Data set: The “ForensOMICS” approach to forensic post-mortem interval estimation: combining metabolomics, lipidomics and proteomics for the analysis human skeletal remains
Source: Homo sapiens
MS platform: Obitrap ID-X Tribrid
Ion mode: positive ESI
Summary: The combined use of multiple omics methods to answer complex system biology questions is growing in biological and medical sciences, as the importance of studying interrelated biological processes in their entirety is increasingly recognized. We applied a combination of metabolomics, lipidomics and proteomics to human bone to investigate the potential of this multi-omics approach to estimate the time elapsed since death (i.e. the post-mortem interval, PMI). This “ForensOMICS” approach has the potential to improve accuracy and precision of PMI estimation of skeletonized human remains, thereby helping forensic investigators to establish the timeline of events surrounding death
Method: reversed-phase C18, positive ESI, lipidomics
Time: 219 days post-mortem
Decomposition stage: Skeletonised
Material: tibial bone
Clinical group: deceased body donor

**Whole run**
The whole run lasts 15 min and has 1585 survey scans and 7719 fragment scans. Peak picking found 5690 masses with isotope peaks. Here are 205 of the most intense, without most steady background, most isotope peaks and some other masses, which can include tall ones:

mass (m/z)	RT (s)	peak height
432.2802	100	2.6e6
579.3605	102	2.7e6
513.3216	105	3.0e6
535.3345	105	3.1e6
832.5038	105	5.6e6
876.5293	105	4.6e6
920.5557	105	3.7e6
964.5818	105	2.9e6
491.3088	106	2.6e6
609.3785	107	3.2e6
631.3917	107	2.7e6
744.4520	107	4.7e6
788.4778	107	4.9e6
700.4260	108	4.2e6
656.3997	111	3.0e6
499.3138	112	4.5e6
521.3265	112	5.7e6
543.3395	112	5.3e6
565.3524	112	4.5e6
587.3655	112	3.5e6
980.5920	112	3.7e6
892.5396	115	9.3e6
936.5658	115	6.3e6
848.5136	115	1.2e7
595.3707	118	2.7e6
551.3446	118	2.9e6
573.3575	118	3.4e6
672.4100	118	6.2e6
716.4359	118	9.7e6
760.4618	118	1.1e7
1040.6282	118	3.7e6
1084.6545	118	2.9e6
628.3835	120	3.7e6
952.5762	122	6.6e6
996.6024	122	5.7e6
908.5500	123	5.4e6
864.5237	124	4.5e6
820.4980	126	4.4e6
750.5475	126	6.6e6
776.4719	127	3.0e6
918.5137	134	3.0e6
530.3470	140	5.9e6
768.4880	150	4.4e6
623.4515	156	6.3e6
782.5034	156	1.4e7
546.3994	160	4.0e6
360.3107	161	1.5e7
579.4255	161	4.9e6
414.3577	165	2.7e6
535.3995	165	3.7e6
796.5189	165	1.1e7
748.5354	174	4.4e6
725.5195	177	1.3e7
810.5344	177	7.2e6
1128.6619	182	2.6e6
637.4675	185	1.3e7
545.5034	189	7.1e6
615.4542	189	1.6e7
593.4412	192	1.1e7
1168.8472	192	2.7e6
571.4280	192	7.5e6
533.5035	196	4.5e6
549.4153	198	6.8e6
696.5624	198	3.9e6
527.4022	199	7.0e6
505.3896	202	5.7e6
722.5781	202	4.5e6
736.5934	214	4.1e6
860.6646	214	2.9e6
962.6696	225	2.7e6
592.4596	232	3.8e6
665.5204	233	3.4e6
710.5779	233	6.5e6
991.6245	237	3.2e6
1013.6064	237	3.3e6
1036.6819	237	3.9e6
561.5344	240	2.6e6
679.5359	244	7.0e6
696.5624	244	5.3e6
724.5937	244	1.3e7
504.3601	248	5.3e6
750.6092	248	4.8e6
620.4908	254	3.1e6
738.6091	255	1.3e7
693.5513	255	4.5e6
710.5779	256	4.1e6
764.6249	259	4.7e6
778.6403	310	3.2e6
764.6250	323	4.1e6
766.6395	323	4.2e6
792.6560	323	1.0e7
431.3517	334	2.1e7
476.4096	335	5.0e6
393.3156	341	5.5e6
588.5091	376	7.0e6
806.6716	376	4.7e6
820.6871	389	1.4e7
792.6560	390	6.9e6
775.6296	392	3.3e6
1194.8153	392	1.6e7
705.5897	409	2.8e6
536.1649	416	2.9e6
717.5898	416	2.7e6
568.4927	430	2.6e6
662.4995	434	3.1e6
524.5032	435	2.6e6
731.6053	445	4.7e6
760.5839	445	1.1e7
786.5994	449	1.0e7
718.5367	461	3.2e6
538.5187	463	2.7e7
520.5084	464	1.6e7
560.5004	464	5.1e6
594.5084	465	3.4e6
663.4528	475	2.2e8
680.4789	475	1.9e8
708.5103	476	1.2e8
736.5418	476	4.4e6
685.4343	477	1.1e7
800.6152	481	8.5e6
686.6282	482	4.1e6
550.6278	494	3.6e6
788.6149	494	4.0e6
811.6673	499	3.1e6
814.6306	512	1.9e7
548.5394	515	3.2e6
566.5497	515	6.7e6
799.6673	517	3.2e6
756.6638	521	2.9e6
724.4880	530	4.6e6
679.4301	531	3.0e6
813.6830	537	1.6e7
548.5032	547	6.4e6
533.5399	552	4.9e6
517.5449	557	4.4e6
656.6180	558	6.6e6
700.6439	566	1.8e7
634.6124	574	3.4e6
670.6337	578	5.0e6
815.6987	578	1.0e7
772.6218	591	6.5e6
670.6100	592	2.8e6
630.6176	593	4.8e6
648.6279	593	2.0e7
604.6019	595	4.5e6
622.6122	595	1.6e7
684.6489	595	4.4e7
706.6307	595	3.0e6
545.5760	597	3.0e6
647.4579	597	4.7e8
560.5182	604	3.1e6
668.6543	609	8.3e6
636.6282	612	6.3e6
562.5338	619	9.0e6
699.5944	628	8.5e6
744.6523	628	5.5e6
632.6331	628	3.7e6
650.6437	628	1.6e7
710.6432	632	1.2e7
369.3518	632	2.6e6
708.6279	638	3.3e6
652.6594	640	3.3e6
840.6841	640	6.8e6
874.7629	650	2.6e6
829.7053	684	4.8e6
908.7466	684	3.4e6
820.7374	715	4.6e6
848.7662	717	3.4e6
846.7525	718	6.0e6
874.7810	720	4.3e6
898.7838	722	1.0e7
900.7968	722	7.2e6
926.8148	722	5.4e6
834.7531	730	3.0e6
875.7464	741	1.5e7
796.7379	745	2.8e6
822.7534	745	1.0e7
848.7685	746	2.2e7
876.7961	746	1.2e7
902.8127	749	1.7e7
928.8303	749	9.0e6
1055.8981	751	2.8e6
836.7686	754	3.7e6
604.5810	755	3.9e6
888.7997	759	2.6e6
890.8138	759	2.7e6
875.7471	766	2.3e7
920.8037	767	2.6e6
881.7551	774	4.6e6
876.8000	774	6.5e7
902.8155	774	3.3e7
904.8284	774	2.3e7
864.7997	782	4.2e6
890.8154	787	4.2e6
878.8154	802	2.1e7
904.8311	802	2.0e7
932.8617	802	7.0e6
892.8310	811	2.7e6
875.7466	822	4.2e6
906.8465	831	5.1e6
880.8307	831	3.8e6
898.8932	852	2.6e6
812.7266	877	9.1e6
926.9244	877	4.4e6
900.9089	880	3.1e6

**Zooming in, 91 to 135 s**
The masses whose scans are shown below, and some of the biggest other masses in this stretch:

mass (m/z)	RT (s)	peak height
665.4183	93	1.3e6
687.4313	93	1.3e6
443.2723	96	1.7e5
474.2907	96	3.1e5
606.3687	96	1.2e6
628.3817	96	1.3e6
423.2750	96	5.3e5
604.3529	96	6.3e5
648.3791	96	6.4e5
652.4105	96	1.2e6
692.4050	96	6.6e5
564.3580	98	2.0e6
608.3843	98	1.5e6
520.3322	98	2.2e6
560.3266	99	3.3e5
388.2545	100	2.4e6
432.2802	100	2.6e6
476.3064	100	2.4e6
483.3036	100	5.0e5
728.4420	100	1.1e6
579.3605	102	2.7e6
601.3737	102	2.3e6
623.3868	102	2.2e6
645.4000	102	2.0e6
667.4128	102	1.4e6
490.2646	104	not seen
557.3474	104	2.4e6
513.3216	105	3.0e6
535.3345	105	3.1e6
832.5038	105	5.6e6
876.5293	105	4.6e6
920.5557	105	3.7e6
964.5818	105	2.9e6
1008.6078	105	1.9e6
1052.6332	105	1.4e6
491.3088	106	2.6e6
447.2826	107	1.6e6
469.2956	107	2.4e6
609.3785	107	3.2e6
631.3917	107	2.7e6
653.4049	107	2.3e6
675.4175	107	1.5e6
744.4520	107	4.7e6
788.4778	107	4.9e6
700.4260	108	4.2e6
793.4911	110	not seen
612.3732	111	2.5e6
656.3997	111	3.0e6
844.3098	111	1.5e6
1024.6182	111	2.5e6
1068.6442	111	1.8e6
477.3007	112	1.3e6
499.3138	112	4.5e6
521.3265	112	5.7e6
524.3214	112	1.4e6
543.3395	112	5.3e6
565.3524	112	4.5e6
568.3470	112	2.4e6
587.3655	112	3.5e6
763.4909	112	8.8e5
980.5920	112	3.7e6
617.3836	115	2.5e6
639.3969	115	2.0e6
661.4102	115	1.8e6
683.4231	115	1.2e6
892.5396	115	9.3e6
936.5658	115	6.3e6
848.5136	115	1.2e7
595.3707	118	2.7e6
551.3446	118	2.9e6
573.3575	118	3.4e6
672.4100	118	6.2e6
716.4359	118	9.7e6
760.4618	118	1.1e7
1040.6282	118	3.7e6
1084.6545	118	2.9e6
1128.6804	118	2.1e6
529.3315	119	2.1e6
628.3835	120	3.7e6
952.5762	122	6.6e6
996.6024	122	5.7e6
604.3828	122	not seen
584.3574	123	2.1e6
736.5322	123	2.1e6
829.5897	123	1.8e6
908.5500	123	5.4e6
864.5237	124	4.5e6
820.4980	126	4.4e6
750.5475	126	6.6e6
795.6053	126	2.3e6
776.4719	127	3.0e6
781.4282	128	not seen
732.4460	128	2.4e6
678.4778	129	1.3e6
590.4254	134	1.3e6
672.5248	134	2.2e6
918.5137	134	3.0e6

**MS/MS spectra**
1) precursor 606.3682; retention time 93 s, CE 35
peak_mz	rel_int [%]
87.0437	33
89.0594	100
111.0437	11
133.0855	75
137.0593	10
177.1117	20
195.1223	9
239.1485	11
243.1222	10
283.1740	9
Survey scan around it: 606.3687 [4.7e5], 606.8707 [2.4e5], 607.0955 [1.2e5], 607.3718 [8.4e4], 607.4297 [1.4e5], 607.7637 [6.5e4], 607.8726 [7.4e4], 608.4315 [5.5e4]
Likely multiply charged ion. Another ion of the same compound would help confirm this.

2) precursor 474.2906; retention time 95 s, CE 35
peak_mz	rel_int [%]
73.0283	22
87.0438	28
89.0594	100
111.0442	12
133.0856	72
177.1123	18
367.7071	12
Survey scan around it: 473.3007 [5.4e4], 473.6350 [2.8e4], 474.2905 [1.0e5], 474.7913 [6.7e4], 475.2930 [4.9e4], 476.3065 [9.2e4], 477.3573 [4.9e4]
Ion C20H44NO11+, likely [M+NH4]+ of C20H40O11; structure open.
Possible structures for C20H40O11 [M+NH4]+ (probability): O=C(O)CCCOCCOCCOCCOCCOCCOCCOCCOCCO (in silico): 7%; COC(=O)CCOCCOCCOCCOCCOCCOCCOCCOCCO: 6%; something else: 87%
Assigned peaks: 177.1123 = C8H17O4+; 111.0442 = C6H7O2+; 89.0594 = C4H9O2+; 87.0438 = C4H7O2+; 73.0283 = C3H5O2+

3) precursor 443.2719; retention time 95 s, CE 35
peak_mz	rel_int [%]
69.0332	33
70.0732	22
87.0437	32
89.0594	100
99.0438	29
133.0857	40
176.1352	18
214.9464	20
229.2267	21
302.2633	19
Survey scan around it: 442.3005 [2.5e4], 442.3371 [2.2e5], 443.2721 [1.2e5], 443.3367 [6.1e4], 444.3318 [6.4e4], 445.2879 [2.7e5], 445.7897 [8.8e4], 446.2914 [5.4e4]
By mass alone: 99.0438 C5H7O2+, 89.0594 C4H9O2+, 87.0437 C4H7O2+, 69.0332 C4H5O+. Possible markers: 89.0594 (polyethylene glycol unit).

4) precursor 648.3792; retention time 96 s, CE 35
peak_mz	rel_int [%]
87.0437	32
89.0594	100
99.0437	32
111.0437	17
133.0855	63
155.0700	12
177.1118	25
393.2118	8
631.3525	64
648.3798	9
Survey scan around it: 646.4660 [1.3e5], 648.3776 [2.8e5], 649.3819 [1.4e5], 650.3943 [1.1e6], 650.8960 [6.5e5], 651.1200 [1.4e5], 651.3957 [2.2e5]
Ion C28H58NO15+, likely [M+NH4]+ of C28H54O15; structure open.
Possible structures for C28H54O15 [M+NH4]+ (probability): OCCOCCOCCOCCOCCOCCOC1COC2C(OCCOCCOCCOCCOCCO)COC12 (in silico): 14%; something else: 86%
Assigned peaks: 648.3798 = C28H58NO15+ (precursor); 631.3525 = C28H55O15+ (loss of NH3); 177.1118 = C8H17O4+; 155.0700 = C8H11O3+; 111.0437 = C6H7O2+; 99.0437 = C5H7O2+; 89.0594 = C4H9O2+; 87.0437 = C4H7O2+

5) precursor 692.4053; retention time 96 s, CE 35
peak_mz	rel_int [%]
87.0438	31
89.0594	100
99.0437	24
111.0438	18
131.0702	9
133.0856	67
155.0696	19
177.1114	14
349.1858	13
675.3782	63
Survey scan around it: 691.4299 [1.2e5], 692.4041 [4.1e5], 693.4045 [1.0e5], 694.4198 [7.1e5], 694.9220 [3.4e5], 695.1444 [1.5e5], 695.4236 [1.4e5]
Ion C30H62NO16+, likely [M+NH4]+ of C30H58O16; structure open.
Assigned peaks: 675.3782 = C30H59O16+ (loss of NH3); 349.1858 = C16H29O8+; 177.1114 = C8H17O4+; 155.0696 = C8H11O3+; 131.0702 = C6H11O3+; 111.0438 = C6H7O2+; 99.0437 = C5H7O2+; 89.0594 = C4H9O2+; 87.0438 = C4H7O2+

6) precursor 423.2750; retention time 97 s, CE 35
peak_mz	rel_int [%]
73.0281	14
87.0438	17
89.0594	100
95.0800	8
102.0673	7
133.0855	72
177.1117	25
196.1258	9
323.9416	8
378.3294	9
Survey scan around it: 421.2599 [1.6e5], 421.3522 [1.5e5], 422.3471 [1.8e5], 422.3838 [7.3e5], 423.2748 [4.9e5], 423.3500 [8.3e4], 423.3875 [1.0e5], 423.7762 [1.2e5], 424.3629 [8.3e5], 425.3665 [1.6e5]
By mass alone: 89.0594 C4H9O2+, 87.0438 C4H7O2+, 73.0281 C3H5O2+. Possible markers: 89.0594 (polyethylene glycol unit).

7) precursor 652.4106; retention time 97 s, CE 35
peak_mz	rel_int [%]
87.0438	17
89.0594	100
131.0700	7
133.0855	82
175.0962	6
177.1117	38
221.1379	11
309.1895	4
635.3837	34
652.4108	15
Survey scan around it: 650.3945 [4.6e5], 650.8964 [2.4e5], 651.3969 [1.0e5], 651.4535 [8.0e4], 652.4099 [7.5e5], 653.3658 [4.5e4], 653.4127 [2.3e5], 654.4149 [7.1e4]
Level 3: C28H58O15 | [M+NH4]+ | HO-PEG14-OH or isomer | OCCOCCOCCOCCOCCOCCOCCOCCOCCOCCOCCOCCOCCOCCO.
Assigned peaks: 652.4108 = C28H62NO15+ (precursor); 221.1379 = C10H21O5+; 177.1117 = C8H17O4+; 175.0962 = C8H15O4+; 131.0700 = C6H11O3+; 89.0594 = C4H9O2+; 87.0438 = C4H7O2+

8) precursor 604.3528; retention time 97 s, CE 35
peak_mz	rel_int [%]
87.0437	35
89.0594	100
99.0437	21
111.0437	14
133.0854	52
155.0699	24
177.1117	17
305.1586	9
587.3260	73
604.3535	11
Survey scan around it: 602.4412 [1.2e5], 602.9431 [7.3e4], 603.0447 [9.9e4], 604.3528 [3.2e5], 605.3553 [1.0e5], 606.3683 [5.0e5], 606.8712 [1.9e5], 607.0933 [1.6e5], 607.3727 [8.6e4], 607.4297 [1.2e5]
Ion C26H54NO14+, likely [M+NH4]+ of C26H50O14; structure open.
Assigned peaks: 604.3535 = C26H54NO14+ (precursor); 587.3260 = C26H51O14+ (loss of NH3); 305.1586 = C14H25O7+; 177.1117 = C8H17O4+; 155.0699 = C8H11O3+; 111.0437 = C6H7O2+; 99.0437 = C5H7O2+; 89.0594 = C4H9O2+; 87.0437 = C4H7O2+

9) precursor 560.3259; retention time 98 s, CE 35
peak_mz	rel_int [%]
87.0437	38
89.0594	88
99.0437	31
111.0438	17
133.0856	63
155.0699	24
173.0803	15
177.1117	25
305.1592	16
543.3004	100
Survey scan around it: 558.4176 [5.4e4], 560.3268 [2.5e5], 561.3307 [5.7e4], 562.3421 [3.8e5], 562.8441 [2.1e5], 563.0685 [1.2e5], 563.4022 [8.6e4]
Ion C24H50NO13+, likely [M+NH4]+ of C24H46O13; structure open.
Assigned peaks: 543.3004 = C24H47O13+ (loss of NH3); 305.1592 = C14H25O7+; 177.1117 = C8H17O4+; 173.0803 = C8H13O4+; 155.0699 = C8H11O3+; 111.0438 = C6H7O2+; 99.0437 = C5H7O2+; 89.0594 = C4H9O2+; 87.0437 = C4H7O2+

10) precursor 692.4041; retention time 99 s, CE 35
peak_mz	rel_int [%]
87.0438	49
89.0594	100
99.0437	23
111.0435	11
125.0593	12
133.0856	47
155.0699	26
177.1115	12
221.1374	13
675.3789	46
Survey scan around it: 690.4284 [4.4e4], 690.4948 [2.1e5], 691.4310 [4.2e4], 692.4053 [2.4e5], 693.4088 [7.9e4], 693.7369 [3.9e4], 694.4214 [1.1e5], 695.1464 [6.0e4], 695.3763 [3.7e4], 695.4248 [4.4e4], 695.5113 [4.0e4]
Ion C30H62NO16+, likely [M+NH4]+ of C30H58O16; structure open.
Assigned peaks: 675.3789 = C30H59O16+ (loss of NH3); 221.1374 = C10H21O5+; 177.1115 = C8H17O4+; 155.0699 = C8H11O3+; 125.0593 = C7H9O2+; 111.0435 = C6H7O2+; 99.0437 = C5H7O2+; 89.0594 = C4H9O2+; 87.0438 = C4H7O2+

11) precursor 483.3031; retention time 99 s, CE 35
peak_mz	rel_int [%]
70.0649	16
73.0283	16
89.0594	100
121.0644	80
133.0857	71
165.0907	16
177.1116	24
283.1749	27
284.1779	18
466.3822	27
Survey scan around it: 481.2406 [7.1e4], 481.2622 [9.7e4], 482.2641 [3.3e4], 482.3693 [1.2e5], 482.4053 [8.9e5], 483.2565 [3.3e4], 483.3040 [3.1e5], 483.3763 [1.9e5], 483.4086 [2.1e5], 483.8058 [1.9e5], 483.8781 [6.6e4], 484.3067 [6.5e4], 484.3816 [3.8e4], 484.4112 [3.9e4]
By mass alone: 165.0907 C10H13O2+, 121.0644 C8H9O+, 89.0594 C4H9O2+, 73.0283 C3H5O2+, 70.0649 C4H8N+. Possible markers: 89.0594 (polyethylene glycol unit), 70.0649 (proline immonium). The spectrum may be mixed.

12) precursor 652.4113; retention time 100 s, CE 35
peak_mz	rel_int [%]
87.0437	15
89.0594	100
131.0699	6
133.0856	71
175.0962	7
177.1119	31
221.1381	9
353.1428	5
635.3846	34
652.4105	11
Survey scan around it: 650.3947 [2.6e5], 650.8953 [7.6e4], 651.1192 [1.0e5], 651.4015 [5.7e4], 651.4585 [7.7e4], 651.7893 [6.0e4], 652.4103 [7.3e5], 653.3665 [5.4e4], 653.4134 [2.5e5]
Tentative: HO-PEG14-OH (C28H58O15, [M+NH4]+), O(CCOCCO)CCOCCOCCOCCOCCOCCOCCOCCOCCOCCOCCOCCO, or a close isomer.
Assigned peaks: 652.4105 = C28H62NO15+ (precursor); 221.1381 = C10H21O5+; 177.1119 = C8H17O4+; 175.0962 = C8H15O4+; 131.0699 = C6H11O3+; 89.0594 = C4H9O2+; 87.0437 = C4H7O2+

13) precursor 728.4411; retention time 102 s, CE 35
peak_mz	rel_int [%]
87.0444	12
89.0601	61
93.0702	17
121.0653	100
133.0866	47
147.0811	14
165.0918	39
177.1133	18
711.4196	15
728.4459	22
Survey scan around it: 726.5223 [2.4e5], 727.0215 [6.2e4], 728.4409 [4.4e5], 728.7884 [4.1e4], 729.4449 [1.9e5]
By mass alone: 87.0444 C4H7O2+.

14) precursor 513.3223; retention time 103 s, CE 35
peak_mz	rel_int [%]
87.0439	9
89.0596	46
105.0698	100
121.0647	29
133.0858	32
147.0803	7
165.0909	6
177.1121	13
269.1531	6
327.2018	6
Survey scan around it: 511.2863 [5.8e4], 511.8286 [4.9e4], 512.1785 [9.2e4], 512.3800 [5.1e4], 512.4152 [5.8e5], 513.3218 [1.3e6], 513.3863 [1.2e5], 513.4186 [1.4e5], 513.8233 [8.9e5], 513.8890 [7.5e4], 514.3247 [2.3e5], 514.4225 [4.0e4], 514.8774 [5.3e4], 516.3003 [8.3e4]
Likely multiply charged ion. Another ion of the same compound would help confirm this.

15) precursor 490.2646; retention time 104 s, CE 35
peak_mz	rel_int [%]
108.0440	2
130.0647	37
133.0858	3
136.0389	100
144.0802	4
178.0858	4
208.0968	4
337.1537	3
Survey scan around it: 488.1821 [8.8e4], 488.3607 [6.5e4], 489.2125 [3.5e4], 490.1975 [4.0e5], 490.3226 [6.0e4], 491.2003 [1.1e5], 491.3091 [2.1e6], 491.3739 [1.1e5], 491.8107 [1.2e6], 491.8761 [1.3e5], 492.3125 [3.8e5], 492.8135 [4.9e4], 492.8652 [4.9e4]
Best ion formula, uncertain: C24H36N5O6+. A better scan would help confirm this.
Assigned peaks: 208.0968 = C11H14NO3+; 136.0389 = C7H6NO2+; 130.0647 = C9H8N+

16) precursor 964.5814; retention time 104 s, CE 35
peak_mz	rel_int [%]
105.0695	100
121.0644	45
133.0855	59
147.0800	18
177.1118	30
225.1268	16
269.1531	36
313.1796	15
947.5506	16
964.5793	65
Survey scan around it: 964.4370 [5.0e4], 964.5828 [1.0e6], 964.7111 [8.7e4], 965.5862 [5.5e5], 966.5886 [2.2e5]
By mass alone: 121.0644 C8H9O+, 105.0695 C8H9+.

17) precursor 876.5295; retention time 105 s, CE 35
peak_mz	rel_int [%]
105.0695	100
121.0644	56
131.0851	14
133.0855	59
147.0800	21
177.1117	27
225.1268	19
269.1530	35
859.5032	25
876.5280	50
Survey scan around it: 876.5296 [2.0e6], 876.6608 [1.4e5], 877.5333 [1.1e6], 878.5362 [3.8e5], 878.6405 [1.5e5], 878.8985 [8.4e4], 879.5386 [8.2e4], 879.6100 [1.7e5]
Ion C44H78NO16+, likely [M+NH4]+ of C44H74O16; structure open.
Possible structures for C44H74O16 [M+NH4]+ (probability): OCCOCCOCCOCCOCCOCCOCCOCCOCCOCCOCCOCCOCCOCCOCCOc1ccc(CCc2ccccc2)cc1 (in silico): 6%; CC(c1ccccc1)c1ccc(OCCOCCOCCOCCOCCOCCOCCOCCOCCOCCOCCOCCOCCOCCOCCO)cc1 (in silico): 4%; something else: 90%
Assigned peaks: 876.5280 = C44H78NO16+ (precursor); 859.5032 = C44H75O16+ (loss of NH3); 269.1530 = C18H21O2+; 225.1268 = C16H17O+; 177.1117 = C8H17O4+; 147.0800 = C10H11O+; 131.0851 = C10H11+; 121.0644 = C8H9O+; 105.0695 = C8H9+

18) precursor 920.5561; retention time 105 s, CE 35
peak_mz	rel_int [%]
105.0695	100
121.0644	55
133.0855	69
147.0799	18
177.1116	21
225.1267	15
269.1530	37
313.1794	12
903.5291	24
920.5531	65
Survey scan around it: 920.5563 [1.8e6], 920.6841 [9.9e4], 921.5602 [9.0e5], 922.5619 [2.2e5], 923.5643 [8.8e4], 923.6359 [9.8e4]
Best ion formula, uncertain: C46H82NO17+.
Assigned peaks: 920.5531 = C46H82NO17+ (precursor); 903.5291 = C46H79O17+ (loss of NH3); 313.1794 = C20H25O3+; 269.1530 = C18H21O2+; 225.1267 = C16H17O+; 177.1116 = C8H17O4+; 147.0799 = C10H11O+; 121.0644 = C8H9O+; 105.0695 = C8H9+

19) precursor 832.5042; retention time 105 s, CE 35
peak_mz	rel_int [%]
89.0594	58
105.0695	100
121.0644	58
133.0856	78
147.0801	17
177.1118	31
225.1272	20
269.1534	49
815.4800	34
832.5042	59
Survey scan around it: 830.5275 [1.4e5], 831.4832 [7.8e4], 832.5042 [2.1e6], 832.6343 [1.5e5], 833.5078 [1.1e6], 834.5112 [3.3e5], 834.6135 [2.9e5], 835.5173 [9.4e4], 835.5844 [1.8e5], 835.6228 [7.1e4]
Ion C42H74NO15+, likely [M+NH4]+ of C42H70O15; structure open.
Assigned peaks: 832.5042 = C42H74NO15+ (precursor); 269.1534 = C18H21O2+; 225.1272 = C16H17O+; 177.1118 = C8H17O4+; 147.0801 = C10H11O+; 121.0644 = C8H9O+; 105.0695 = C8H9+; 89.0594 = C4H9O2+

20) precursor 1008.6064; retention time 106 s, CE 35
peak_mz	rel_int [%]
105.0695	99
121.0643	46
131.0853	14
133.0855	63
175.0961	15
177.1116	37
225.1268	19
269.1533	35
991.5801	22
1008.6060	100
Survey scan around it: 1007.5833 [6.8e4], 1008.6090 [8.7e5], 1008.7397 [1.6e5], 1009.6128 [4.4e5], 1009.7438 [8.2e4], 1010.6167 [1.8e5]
Neutral losses: NH3 to 991.5801. By mass alone: 131.0853 C10H11+, 121.0643 C8H9O+, 105.0695 C8H9+.

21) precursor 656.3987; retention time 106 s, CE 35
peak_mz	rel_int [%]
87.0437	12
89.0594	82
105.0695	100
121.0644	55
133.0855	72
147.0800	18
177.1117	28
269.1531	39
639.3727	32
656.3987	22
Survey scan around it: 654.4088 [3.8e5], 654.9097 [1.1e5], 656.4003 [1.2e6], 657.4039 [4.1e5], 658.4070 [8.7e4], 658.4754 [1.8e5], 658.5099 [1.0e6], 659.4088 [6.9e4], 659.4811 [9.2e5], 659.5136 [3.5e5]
Ion C34H58NO11+, likely [M+NH4]+ of C34H54O11; structure open.
Possible structures for C34H54O11 [M+NH4]+ (probability): CC(c1ccccc1)c1ccc(OCCOCCOCCOCCOCCOCCOCCOCCOCCOCCO)cc1 (in silico): 8%; CC(c1ccccc1)c1ccccc1OCCOCCOCCOCCOCCOCCOCCOCCOCCOCCO (in silico): 3%; something else: 89%
Assigned peaks: 656.3987 = C34H58NO11+ (precursor); 639.3727 = C34H55O11+ (loss of NH3); 269.1531 = C18H21O2+; 177.1117 = C8H17O4+; 147.0800 = C10H11O+; 121.0644 = C8H9O+; 105.0695 = C8H9+; 89.0594 = C4H9O2+; 87.0437 = C4H7O2+

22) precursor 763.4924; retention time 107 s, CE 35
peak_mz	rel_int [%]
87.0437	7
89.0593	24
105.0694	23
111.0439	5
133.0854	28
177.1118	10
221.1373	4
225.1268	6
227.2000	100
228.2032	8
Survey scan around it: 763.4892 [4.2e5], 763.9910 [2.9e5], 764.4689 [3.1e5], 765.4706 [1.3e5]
Likely multiply charged ion. Another ion of the same compound would help confirm this.

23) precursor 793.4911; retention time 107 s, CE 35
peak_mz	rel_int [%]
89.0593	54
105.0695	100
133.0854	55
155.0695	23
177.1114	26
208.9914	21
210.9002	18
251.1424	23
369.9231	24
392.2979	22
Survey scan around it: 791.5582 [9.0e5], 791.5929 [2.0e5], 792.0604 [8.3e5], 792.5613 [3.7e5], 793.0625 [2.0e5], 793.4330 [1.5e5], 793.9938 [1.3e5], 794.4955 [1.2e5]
By mass alone: 155.0695 C8H11O3+, 105.0695 C8H9+, 89.0593 C4H9O2+. Possible markers: 89.0593 (polyethylene glycol unit).

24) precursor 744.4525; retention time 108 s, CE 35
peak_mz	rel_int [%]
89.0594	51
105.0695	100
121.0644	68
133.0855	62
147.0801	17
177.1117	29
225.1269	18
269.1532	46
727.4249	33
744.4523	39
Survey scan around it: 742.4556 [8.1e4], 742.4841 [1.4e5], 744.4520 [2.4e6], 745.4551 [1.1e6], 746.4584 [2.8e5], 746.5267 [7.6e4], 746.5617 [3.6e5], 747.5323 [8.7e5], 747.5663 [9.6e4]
Ion C38H66NO13+, likely [M+NH4]+ of C38H62O13; structure open.
Assigned peaks: 744.4523 = C38H66NO13+ (precursor); 727.4249 = C38H63O13+ (loss of NH3); 269.1532 = C18H21O2+; 225.1269 = C16H17O+; 177.1117 = C8H17O4+; 147.0801 = C10H11O+; 121.0644 = C8H9O+; 105.0695 = C8H9+; 89.0594 = C4H9O2+

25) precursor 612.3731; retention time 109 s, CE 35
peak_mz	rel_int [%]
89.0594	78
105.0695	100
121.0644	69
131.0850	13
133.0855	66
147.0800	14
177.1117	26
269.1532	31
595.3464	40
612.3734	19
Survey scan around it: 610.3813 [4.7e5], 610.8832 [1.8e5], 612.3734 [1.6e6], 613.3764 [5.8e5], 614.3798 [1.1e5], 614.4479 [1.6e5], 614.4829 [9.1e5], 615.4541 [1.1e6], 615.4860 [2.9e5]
Ion C32H54NO10+, likely [M+NH4]+ of C32H50O10; structure open.
Possible structures for C32H50O10 [M+NH4]+ (probability): CC(c1ccccc1)c1ccc(OCCOCCOCCOCCOCCOCCOCCOCCOCCO)cc1 (in silico): 9%; OCCOCCOCCOCCOCCOCCOCCOCCOCCOc1ccccc1CCc1ccccc1 (in silico): 3%; something else: 88%
Assigned peaks: 612.3734 = C32H54NO10+ (precursor); 595.3464 = C32H51O10+ (loss of NH3); 269.1532 = C18H21O2+; 177.1117 = C8H17O4+; 147.0800 = C10H11O+; 131.0850 = C10H11+; 121.0644 = C8H9O+; 105.0695 = C8H9+; 89.0594 = C4H9O2+

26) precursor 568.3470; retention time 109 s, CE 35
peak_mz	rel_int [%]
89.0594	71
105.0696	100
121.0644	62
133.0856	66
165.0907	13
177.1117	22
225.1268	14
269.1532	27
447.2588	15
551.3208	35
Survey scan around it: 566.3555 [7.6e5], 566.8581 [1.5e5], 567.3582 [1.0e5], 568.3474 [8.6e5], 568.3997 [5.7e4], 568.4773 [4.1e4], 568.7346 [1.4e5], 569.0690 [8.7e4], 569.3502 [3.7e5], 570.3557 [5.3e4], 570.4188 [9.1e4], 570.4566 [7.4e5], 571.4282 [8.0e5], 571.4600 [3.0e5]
Ion C30H50NO9+, likely [M+NH4]+ of C30H46O9; structure open.
Possible structures for C30H46O9 [M+NH4]+ (probability): CC(c1ccccc1)c1ccc(OCCOCCOCCOCCOCCOCCOCCOCCO)cc1 (in silico): 10%; something else: 90%
Assigned peaks: 551.3208 = C30H47O9+ (loss of NH3); 447.2588 = C22H39O9+ (loss of C8H11N); 269.1532 = C18H21O2+; 225.1268 = C16H17O+; 177.1117 = C8H17O4+; 165.0907 = C10H13O2+; 121.0644 = C8H9O+; 105.0696 = C8H9+; 89.0594 = C4H9O2+

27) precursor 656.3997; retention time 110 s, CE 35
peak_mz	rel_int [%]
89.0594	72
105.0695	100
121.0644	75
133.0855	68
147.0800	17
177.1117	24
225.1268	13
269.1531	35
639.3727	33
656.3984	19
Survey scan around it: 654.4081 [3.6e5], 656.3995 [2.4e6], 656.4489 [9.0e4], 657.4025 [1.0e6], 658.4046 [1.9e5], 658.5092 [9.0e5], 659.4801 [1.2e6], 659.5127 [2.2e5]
Ion C34H58NO11+, likely [M+NH4]+ of C34H54O11; structure open.
Possible structures for C34H54O11 [M+NH4]+ (probability): CC(c1ccccc1)c1ccc(OCCOCCOCCOCCOCCOCCOCCOCCOCCOCCO)cc1 (in silico): 8%; CC(c1ccccc1)c1ccccc1OCCOCCOCCOCCOCCOCCOCCOCCOCCOCCO (in silico): 3%; something else: 89%
Assigned peaks: 656.3984 = C34H58NO11+ (precursor); 639.3727 = C34H55O11+ (loss of NH3); 269.1531 = C18H21O2+; 225.1268 = C16H17O+; 177.1117 = C8H17O4+; 147.0800 = C10H11O+; 121.0644 = C8H9O+; 105.0695 = C8H9+; 89.0594 = C4H9O2+

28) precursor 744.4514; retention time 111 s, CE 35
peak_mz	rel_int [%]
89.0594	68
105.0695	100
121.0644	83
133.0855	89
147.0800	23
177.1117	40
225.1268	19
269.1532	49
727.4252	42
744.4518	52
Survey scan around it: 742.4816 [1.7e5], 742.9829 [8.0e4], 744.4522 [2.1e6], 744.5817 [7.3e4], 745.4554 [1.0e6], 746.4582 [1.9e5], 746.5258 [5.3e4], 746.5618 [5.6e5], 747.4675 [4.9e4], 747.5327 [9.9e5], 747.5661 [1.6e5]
Ion C38H66NO13+, likely [M+NH4]+ of C38H62O13; structure open.
Assigned peaks: 744.4518 = C38H66NO13+ (precursor); 727.4252 = C38H63O13+ (loss of NH3); 269.1532 = C18H21O2+; 225.1268 = C16H17O+; 177.1117 = C8H17O4+; 147.0800 = C10H11O+; 121.0644 = C8H9O+; 105.0695 = C8H9+; 89.0594 = C4H9O2+

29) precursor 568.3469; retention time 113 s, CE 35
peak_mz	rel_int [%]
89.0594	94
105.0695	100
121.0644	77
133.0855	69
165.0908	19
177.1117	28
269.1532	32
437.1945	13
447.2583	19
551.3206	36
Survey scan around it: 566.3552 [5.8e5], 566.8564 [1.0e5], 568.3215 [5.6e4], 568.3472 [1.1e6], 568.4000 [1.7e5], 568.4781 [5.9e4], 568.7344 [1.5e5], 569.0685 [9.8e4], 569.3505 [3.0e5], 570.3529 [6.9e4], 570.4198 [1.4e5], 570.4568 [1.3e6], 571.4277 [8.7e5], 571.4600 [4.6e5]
Ion C30H50NO9+, likely [M+NH4]+ of C30H46O9; structure open.
Possible structures for C30H46O9 [M+NH4]+ (probability): CC(c1ccccc1)c1ccc(OCCOCCOCCOCCOCCOCCOCCOCCO)cc1 (in silico): 10%; something else: 90%
Assigned peaks: 551.3206 = C30H47O9+ (loss of NH3); 447.2583 = C22H39O9+ (loss of C8H11N); 269.1532 = C18H21O2+; 177.1117 = C8H17O4+; 165.0908 = C10H13O2+; 121.0644 = C8H9O+; 105.0695 = C8H9+; 89.0594 = C4H9O2+

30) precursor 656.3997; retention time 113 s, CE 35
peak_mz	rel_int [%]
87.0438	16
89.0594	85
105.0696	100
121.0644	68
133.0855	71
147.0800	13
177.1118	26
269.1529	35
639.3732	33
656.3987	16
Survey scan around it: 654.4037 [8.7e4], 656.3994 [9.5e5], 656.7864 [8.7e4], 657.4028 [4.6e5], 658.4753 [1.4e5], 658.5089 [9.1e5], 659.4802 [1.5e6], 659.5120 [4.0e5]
Ion C34H58NO11+, likely [M+NH4]+ of C34H54O11; structure open.
Possible structures for C34H54O11 [M+NH4]+ (probability): CC(c1ccccc1)c1ccc(OCCOCCOCCOCCOCCOCCOCCOCCOCCOCCO)cc1 (in silico): 8%; CC(c1ccccc1)c1ccccc1OCCOCCOCCOCCOCCOCCOCCOCCOCCOCCO (in silico): 3%; something else: 89%
Assigned peaks: 656.3987 = C34H58NO11+ (precursor); 639.3732 = C34H55O11+ (loss of NH3); 269.1529 = C18H21O2+; 177.1118 = C8H17O4+; 147.0800 = C10H11O+; 121.0644 = C8H9O+; 105.0696 = C8H9+; 89.0594 = C4H9O2+; 87.0438 = C4H7O2+

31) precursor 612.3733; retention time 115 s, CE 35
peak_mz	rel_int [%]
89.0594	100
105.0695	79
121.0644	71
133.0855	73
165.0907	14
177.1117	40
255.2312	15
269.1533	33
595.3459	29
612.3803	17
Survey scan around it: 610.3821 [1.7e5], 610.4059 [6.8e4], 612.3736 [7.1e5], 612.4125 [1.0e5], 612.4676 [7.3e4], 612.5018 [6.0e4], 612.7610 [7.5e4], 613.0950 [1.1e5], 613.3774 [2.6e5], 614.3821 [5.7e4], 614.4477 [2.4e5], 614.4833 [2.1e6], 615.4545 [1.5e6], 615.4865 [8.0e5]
Ion C32H54NO10+, likely [M+NH4]+ of C32H50O10; structure open.
Possible structures for C32H50O10 [M+NH4]+ (probability): CC(c1ccccc1)c1ccc(OCCOCCOCCOCCOCCOCCOCCOCCOCCO)cc1 (in silico): 9%; OCCOCCOCCOCCOCCOCCOCCOCCOCCOc1ccccc1CCc1ccccc1 (in silico): 3%; something else: 88%
Assigned peaks: 595.3459 = C32H51O10+ (loss of NH3); 269.1533 = C18H21O2+; 255.2312 = C16H31O2+; 177.1117 = C8H17O4+; 165.0907 = C10H13O2+; 121.0644 = C8H9O+; 105.0695 = C8H9+; 89.0594 = C4H9O2+

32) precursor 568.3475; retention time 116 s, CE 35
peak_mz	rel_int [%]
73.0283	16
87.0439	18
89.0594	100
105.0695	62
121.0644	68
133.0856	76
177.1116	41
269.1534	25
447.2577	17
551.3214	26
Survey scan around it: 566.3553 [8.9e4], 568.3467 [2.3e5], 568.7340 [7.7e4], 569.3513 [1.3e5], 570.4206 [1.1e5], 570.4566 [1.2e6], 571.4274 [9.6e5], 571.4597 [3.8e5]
Ion C30H50NO9+, likely [M+NH4]+ of C30H46O9; structure open.
Possible structures for C30H46O9 [M+NH4]+ (probability): CC(c1ccccc1)c1ccc(OCCOCCOCCOCCOCCOCCOCCOCCO)cc1 (in silico): 10%; something else: 90%
Assigned peaks: 551.3214 = C30H47O9+ (loss of NH3); 447.2577 = C22H39O9+ (loss of C8H11N); 269.1534 = C18H21O2+; 177.1116 = C8H17O4+; 121.0644 = C8H9O+; 105.0695 = C8H9+; 89.0594 = C4H9O2+; 87.0439 = C4H7O2+; 73.0283 = C3H5O2+

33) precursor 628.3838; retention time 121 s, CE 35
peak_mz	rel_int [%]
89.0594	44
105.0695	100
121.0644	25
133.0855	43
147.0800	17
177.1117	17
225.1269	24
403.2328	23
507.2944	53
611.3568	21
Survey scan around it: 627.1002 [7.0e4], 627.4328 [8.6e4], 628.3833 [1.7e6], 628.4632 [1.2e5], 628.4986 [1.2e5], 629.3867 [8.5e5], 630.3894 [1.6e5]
Best ion formula, uncertain: C36H54NO8+.
Assigned peaks: 611.3568 = C36H51O8+ (loss of NH3); 507.2944 = C28H43O8+ (loss of C8H11N); 403.2328 = C20H35O8+; 225.1269 = C16H17O+; 147.0800 = C10H11O+; 121.0644 = C8H9O+; 105.0695 = C8H9+

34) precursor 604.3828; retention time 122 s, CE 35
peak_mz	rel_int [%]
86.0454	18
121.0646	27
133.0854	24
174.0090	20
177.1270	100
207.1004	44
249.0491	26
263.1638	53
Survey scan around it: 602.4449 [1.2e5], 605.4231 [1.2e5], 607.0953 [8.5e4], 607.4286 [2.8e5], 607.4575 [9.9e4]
[M+NH4]+ of C34H50O8; best candidate, uncertain: Cc1cc(CCC(=O)OCCOCCOCCOC(=O)CCc2cc(C)c(O)c(C(C)(C)C)c2)cc(C(C)(C)C)c1O. Class: Benzene and substituted derivatives.
Possible structures for C34H50O8 [M+NH4]+ (probability): Cc1cc(CCC(=O)OCCOCCOCCOC(=O)CCc2cc(C)c(O)c(C(C)(C)C)c2)cc(C(C)(C)C)c1O: 54%; CCCCc1cc(CCC(=O)OCCOCCOCCOC(=O)CCc2cc(C)c(O)c(CCCC)c2)cc(C)c1O: 5%; CCC(C)c1cc(CCC(=O)OCCOCCOCCOC(=O)CCc2cc(C)c(O)c(C(C)CC)c2)cc(C)c1O: 3%; something else: 38%
Assigned peaks: 263.1638 = C16H23O3+; 207.1004 = C12H15O3+; 177.1270 = C12H17O+; 121.0646 = C8H9O+

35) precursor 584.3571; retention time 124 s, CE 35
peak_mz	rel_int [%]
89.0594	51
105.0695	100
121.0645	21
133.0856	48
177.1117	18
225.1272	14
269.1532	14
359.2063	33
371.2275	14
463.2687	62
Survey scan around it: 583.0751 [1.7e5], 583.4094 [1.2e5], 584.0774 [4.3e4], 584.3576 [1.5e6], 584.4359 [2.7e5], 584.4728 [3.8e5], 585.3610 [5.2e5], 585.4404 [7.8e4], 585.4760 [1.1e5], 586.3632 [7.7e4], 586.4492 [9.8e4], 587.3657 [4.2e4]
Formula only (level 4): ion C34H50NO7+; adduct uncertain.
Assigned peaks: 463.2687 = C26H39O7+ (loss of C8H11N); 359.2063 = C18H31O7+; 269.1532 = C18H21O2+; 225.1272 = C16H17O+; 121.0645 = C8H9O+; 105.0695 = C8H9+

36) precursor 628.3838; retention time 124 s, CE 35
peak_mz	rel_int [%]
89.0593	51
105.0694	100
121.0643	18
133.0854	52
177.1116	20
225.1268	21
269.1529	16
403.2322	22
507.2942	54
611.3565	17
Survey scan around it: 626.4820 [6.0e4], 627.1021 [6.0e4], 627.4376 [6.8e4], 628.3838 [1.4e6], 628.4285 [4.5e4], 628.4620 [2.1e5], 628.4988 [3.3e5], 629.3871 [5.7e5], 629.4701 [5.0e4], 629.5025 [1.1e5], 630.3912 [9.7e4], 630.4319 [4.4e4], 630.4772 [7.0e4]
Best ion formula, uncertain: C36H54NO8+.
Assigned peaks: 611.3565 = C36H51O8+ (loss of NH3); 507.2942 = C28H43O8+ (loss of C8H11N); 403.2322 = C20H35O8+; 269.1529 = C18H21O2+; 225.1268 = C16H17O+; 121.0643 = C8H9O+; 105.0694 = C8H9+

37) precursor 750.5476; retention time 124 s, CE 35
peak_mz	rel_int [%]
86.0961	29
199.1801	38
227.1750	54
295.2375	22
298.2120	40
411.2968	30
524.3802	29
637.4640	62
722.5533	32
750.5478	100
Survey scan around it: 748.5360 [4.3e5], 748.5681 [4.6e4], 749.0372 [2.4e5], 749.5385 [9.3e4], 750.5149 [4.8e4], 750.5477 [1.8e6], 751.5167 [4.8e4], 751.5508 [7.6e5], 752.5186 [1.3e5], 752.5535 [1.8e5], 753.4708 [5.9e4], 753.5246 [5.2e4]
Ion C39H72N7O7+, likely [M+H]+ of C39H71N7O7; structure open.
Possible structures for C39H71N7O7 [M+H]+ (probability): CC(C)CC1NC(=O)C(C)NC(=O)C(CC(C)C)NC(=O)C(CC(C)C)NC(=O)C(CC(C)C)NC(=O)C(CC(C)C)NC(=O)C(CC(C)C)NC1=O (in silico): 13%; something else: 87%
Assigned peaks: 750.5478 = C39H72N7O7+ (precursor); 722.5533 = C38H72N7O6+ (loss of CO); 637.4640 = C33H61N6O6+ (loss of C6H11NO); 524.3802 = C27H50N5O5+; 298.2120 = C15H28N3O3+; 295.2375 = C17H31N2O2+; 227.1750 = C12H23N2O2+; 199.1801 = C11H23N2O+; 86.0961 = C5H12N+

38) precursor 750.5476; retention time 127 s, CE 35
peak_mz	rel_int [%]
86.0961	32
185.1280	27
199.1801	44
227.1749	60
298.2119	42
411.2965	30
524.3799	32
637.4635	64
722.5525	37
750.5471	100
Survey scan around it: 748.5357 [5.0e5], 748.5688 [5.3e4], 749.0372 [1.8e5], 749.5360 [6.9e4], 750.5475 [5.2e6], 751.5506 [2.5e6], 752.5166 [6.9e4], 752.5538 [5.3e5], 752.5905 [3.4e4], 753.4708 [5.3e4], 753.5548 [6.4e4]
Ion C39H72N7O7+, likely [M+H]+ of C39H71N7O7; structure open. Class: Carboxylic acids and derivatives.
Possible structures for C39H71N7O7 [M+H]+ (probability): CC(C)CC1NC(=O)C(C)NC(=O)C(CC(C)C)NC(=O)C(CC(C)C)NC(=O)C(CC(C)C)NC(=O)C(CC(C)C)NC(=O)C(CC(C)C)NC1=O (in silico): 13%; something else: 87%
Assigned peaks: 750.5471 = C39H72N7O7+ (precursor); 722.5525 = C38H72N7O6+ (loss of CO); 637.4635 = C33H61N6O6+ (loss of C6H11NO); 524.3799 = C27H50N5O5+; 298.2119 = C15H28N3O3+; 227.1749 = C12H23N2O2+; 199.1801 = C11H23N2O+; 185.1280 = C9H17N2O2+; 86.0961 = C5H12N+

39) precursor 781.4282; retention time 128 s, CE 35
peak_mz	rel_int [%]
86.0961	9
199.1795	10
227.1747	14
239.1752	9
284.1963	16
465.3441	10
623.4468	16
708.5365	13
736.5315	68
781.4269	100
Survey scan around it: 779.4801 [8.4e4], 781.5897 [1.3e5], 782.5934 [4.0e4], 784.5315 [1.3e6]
By mass alone: 86.0961 C5H12N+.

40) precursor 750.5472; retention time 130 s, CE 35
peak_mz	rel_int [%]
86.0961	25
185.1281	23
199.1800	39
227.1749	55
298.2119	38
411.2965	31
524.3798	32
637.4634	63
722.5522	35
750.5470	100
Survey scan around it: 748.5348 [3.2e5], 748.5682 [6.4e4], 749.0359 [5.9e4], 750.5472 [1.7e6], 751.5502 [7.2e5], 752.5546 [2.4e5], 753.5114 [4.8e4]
Ion C39H72N7O7+, likely [M+H]+ of C39H71N7O7; structure open. Class: Carboxylic acids and derivatives.
Possible structures for C39H71N7O7 [M+H]+ (probability): CC(C)CC1NC(=O)C(C)NC(=O)C(CC(C)C)NC(=O)C(CC(C)C)NC(=O)C(CC(C)C)NC(=O)C(CC(C)C)NC(=O)C(CC(C)C)NC1=O (in silico): 13%; something else: 87%
Assigned peaks: 750.5470 = C39H72N7O7+ (precursor); 722.5522 = C38H72N7O6+ (loss of CO); 637.4634 = C33H61N6O6+ (loss of C6H11NO); 524.3798 = C27H50N5O5+; 298.2119 = C15H28N3O3+; 227.1749 = C12H23N2O2+; 199.1800 = C11H23N2O+; 185.1281 = C9H17N2O2+; 86.0961 = C5H12N+

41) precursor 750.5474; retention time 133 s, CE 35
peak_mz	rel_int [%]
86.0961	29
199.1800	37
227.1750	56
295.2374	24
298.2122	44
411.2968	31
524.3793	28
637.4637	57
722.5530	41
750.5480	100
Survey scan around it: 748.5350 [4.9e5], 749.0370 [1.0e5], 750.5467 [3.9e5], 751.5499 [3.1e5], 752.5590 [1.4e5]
Ion C39H72N7O7+, likely [M+H]+ of C39H71N7O7; structure open.
Possible structures for C39H71N7O7 [M+H]+ (probability): CC(C)CC1NC(=O)C(C)NC(=O)C(CC(C)C)NC(=O)C(CC(C)C)NC(=O)C(CC(C)C)NC(=O)C(CC(C)C)NC(=O)C(CC(C)C)NC1=O (in silico): 13%; something else: 87%
Assigned peaks: 750.5480 = C39H72N7O7+ (precursor); 722.5530 = C38H72N7O6+ (loss of CO); 637.4637 = C33H61N6O6+ (loss of C6H11NO); 524.3793 = C27H50N5O5+; 298.2122 = C15H28N3O3+; 295.2374 = C17H31N2O2+; 227.1750 = C12H23N2O2+; 199.1800 = C11H23N2O+; 86.0961 = C5H12N+

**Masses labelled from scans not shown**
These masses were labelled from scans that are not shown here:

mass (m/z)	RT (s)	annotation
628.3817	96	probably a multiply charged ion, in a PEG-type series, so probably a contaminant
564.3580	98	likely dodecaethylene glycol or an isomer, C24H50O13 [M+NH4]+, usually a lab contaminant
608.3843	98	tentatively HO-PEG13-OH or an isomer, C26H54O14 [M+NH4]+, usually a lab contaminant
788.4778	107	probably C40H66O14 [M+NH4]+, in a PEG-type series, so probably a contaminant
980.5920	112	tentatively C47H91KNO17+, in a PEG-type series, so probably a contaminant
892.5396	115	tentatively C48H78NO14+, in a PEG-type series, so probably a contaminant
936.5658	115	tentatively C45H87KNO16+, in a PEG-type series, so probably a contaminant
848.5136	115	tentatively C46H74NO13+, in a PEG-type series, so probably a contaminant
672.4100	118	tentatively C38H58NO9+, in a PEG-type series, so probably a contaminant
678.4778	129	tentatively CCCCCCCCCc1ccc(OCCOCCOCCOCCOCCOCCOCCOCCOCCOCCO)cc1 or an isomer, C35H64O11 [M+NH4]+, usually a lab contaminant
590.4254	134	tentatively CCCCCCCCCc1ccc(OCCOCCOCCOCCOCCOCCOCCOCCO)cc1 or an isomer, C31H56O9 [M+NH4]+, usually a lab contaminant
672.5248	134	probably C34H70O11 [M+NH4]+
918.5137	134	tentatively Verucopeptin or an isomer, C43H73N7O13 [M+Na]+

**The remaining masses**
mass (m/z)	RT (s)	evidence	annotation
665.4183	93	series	likely an ethoxylated polymer, in a series with steps of C2H4O
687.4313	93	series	likely an ethoxylated polymer, in a series with steps of C2H4O
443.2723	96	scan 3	no label
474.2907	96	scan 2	probably C20H40O11 [M+NH4]+
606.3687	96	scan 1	probably a multiply charged ion, in a PEG-type series, so probably a contaminant
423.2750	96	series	likely an ethoxylated polymer, in a series with steps of C2H4O
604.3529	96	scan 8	probably C26H50O14 [M+NH4]+, in a PEG-type series, so probably a contaminant
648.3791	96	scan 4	probably C28H54O15 [M+NH4]+, in a PEG-type series, so probably a contaminant
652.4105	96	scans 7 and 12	tentatively HO-PEG14-OH or an isomer, C28H58O15 [M+NH4]+, usually a lab contaminant
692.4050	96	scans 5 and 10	probably C30H58O16 [M+NH4]+, in a PEG-type series, so probably a contaminant
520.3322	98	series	likely an ethoxylated polymer, in a series with steps of C2H4O
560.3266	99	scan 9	probably C24H46O13 [M+NH4]+, in a PEG-type series, so probably a contaminant
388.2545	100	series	likely an ethoxylated polymer, in a series with steps of C2H4O
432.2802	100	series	likely an ethoxylated polymer, in a series with steps of C2H4O
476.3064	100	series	likely an ethoxylated polymer, in a series with steps of C2H4O
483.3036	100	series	likely an ethoxylated polymer, in a series with steps of C2H4O
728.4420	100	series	likely an ethoxylated polymer, in a series with steps of C2H4O
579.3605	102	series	likely an ethoxylated polymer, in a series with steps of C2H4O
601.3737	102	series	likely an ethoxylated polymer, in a series with steps of C2H4O
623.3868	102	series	likely an ethoxylated polymer, in a series with steps of C2H4O
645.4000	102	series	likely an ethoxylated polymer, in a series with steps of C2H4O
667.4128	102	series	likely an ethoxylated polymer, in a series with steps of C2H4O
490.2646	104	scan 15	tentatively C24H36N5O6+ (not in the survey scan, so doubtful)
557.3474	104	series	likely an ethoxylated polymer, in a series with steps of C2H4O
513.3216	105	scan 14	probably a multiply charged ion, in a PEG-type series, so probably a contaminant
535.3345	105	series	likely an ethoxylated polymer, in a series with steps of C2H4O
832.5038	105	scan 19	probably C42H70O15 [M+NH4]+, in a PEG-type series, so probably a contaminant
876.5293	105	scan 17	probably C44H74O16 [M+NH4]+, in a PEG-type series, so probably a contaminant
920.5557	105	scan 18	tentatively C46H82NO17+, in a PEG-type series, so probably a contaminant
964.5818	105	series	likely an ethoxylated polymer, in a series with steps of C2H4O
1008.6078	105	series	likely an ethoxylated polymer, in a series with steps of C2H4O
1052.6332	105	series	likely an ethoxylated polymer, in a series with steps of C2H4O
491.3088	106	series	likely an ethoxylated polymer, in a series with steps of C2H4O
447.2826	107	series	likely an ethoxylated polymer, in a series with steps of C2H4O
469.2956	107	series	likely an ethoxylated polymer, in a series with steps of C2H4O
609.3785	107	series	likely an ethoxylated polymer, in a series with steps of C2H4O
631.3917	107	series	likely an ethoxylated polymer, in a series with steps of C2H4O
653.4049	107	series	likely an ethoxylated polymer, in a series with steps of C2H4O
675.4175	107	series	likely an ethoxylated polymer, in a series with steps of C2H4O
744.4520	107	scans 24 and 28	probably C38H62O13 [M+NH4]+, in a PEG-type series, so probably a contaminant
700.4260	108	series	likely an ethoxylated polymer, in a series with steps of C2H4O
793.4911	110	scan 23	no label
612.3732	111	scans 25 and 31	probably C32H50O10 [M+NH4]+, in a PEG-type series, so probably a contaminant
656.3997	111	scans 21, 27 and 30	probably C34H54O11 [M+NH4]+, in a PEG-type series, so probably a contaminant
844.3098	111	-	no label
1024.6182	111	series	likely an ethoxylated polymer, in a series with steps of C2H4O
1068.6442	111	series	likely an ethoxylated polymer, in a series with steps of C2H4O
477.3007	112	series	likely an ethoxylated polymer, in a series with steps of C2H4O
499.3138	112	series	likely an ethoxylated polymer, in a series with steps of C2H4O
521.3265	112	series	likely an ethoxylated polymer, in a series with steps of C2H4O
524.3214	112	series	likely an ethoxylated polymer, in a series with steps of C2H4O
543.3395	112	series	likely an ethoxylated polymer, in a series with steps of C2H4O
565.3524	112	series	likely an ethoxylated polymer, in a series with steps of C2H4O
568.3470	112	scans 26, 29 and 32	probably C30H46O9 [M+NH4]+, in a PEG-type series, so probably a contaminant
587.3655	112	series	likely an ethoxylated polymer, in a series with steps of C2H4O
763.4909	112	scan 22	probably a multiply charged ion, in a PEG-type series, so probably a contaminant
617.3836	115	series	likely an ethoxylated polymer, in a series with steps of C2H4O
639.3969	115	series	likely an ethoxylated polymer, in a series with steps of C2H4O
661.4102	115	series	likely an ethoxylated polymer, in a series with steps of C2H4O
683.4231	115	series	likely an ethoxylated polymer, in a series with steps of C2H4O
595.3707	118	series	likely an ethoxylated polymer, in a series with steps of C2H4O
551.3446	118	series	likely an ethoxylated polymer, in a series with steps of C2H4O
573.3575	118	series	likely an ethoxylated polymer, in a series with steps of C2H4O
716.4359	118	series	likely an ethoxylated polymer, in a series with steps of C2H4O
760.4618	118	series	likely an ethoxylated polymer, in a series with steps of C2H4O
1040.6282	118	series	likely an ethoxylated polymer, in a series with steps of C2H4O
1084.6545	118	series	likely an ethoxylated polymer, in a series with steps of C2H4O
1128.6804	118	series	likely an ethoxylated polymer, in a series with steps of C2H4O
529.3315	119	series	likely an ethoxylated polymer, in a series with steps of C2H4O
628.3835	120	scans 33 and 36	tentatively C36H54NO8+, in a PEG-type series, so probably a contaminant
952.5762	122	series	likely an ethoxylated polymer, in a series with steps of C2H4O
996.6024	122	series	likely an ethoxylated polymer, in a series with steps of C2H4O
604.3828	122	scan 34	tentatively Cc1cc(CCC(=O)OCCOCCOCCOC(=O)CCc2cc(C)c(O)c(C(C)(C)C)c2)cc(C(C)(C)C)c1O, C34H50O8 [M+NH4]+, usually a lab contaminant (not in the survey scan, so doubtful)
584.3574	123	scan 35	C34H50NO7+, in a PEG-type series, so probably a contaminant
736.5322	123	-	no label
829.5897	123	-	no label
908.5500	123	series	likely an ethoxylated polymer, in a series with steps of C2H4O
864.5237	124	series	likely an ethoxylated polymer, in a series with steps of C2H4O
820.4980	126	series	likely an ethoxylated polymer, in a series with steps of C2H4O
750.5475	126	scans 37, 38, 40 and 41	probably C39H71N7O7 [M+H]+
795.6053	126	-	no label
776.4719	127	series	likely an ethoxylated polymer, in a series with steps of C2H4O
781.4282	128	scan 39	no label
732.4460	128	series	likely an ethoxylated polymer, in a series with steps of C2H4O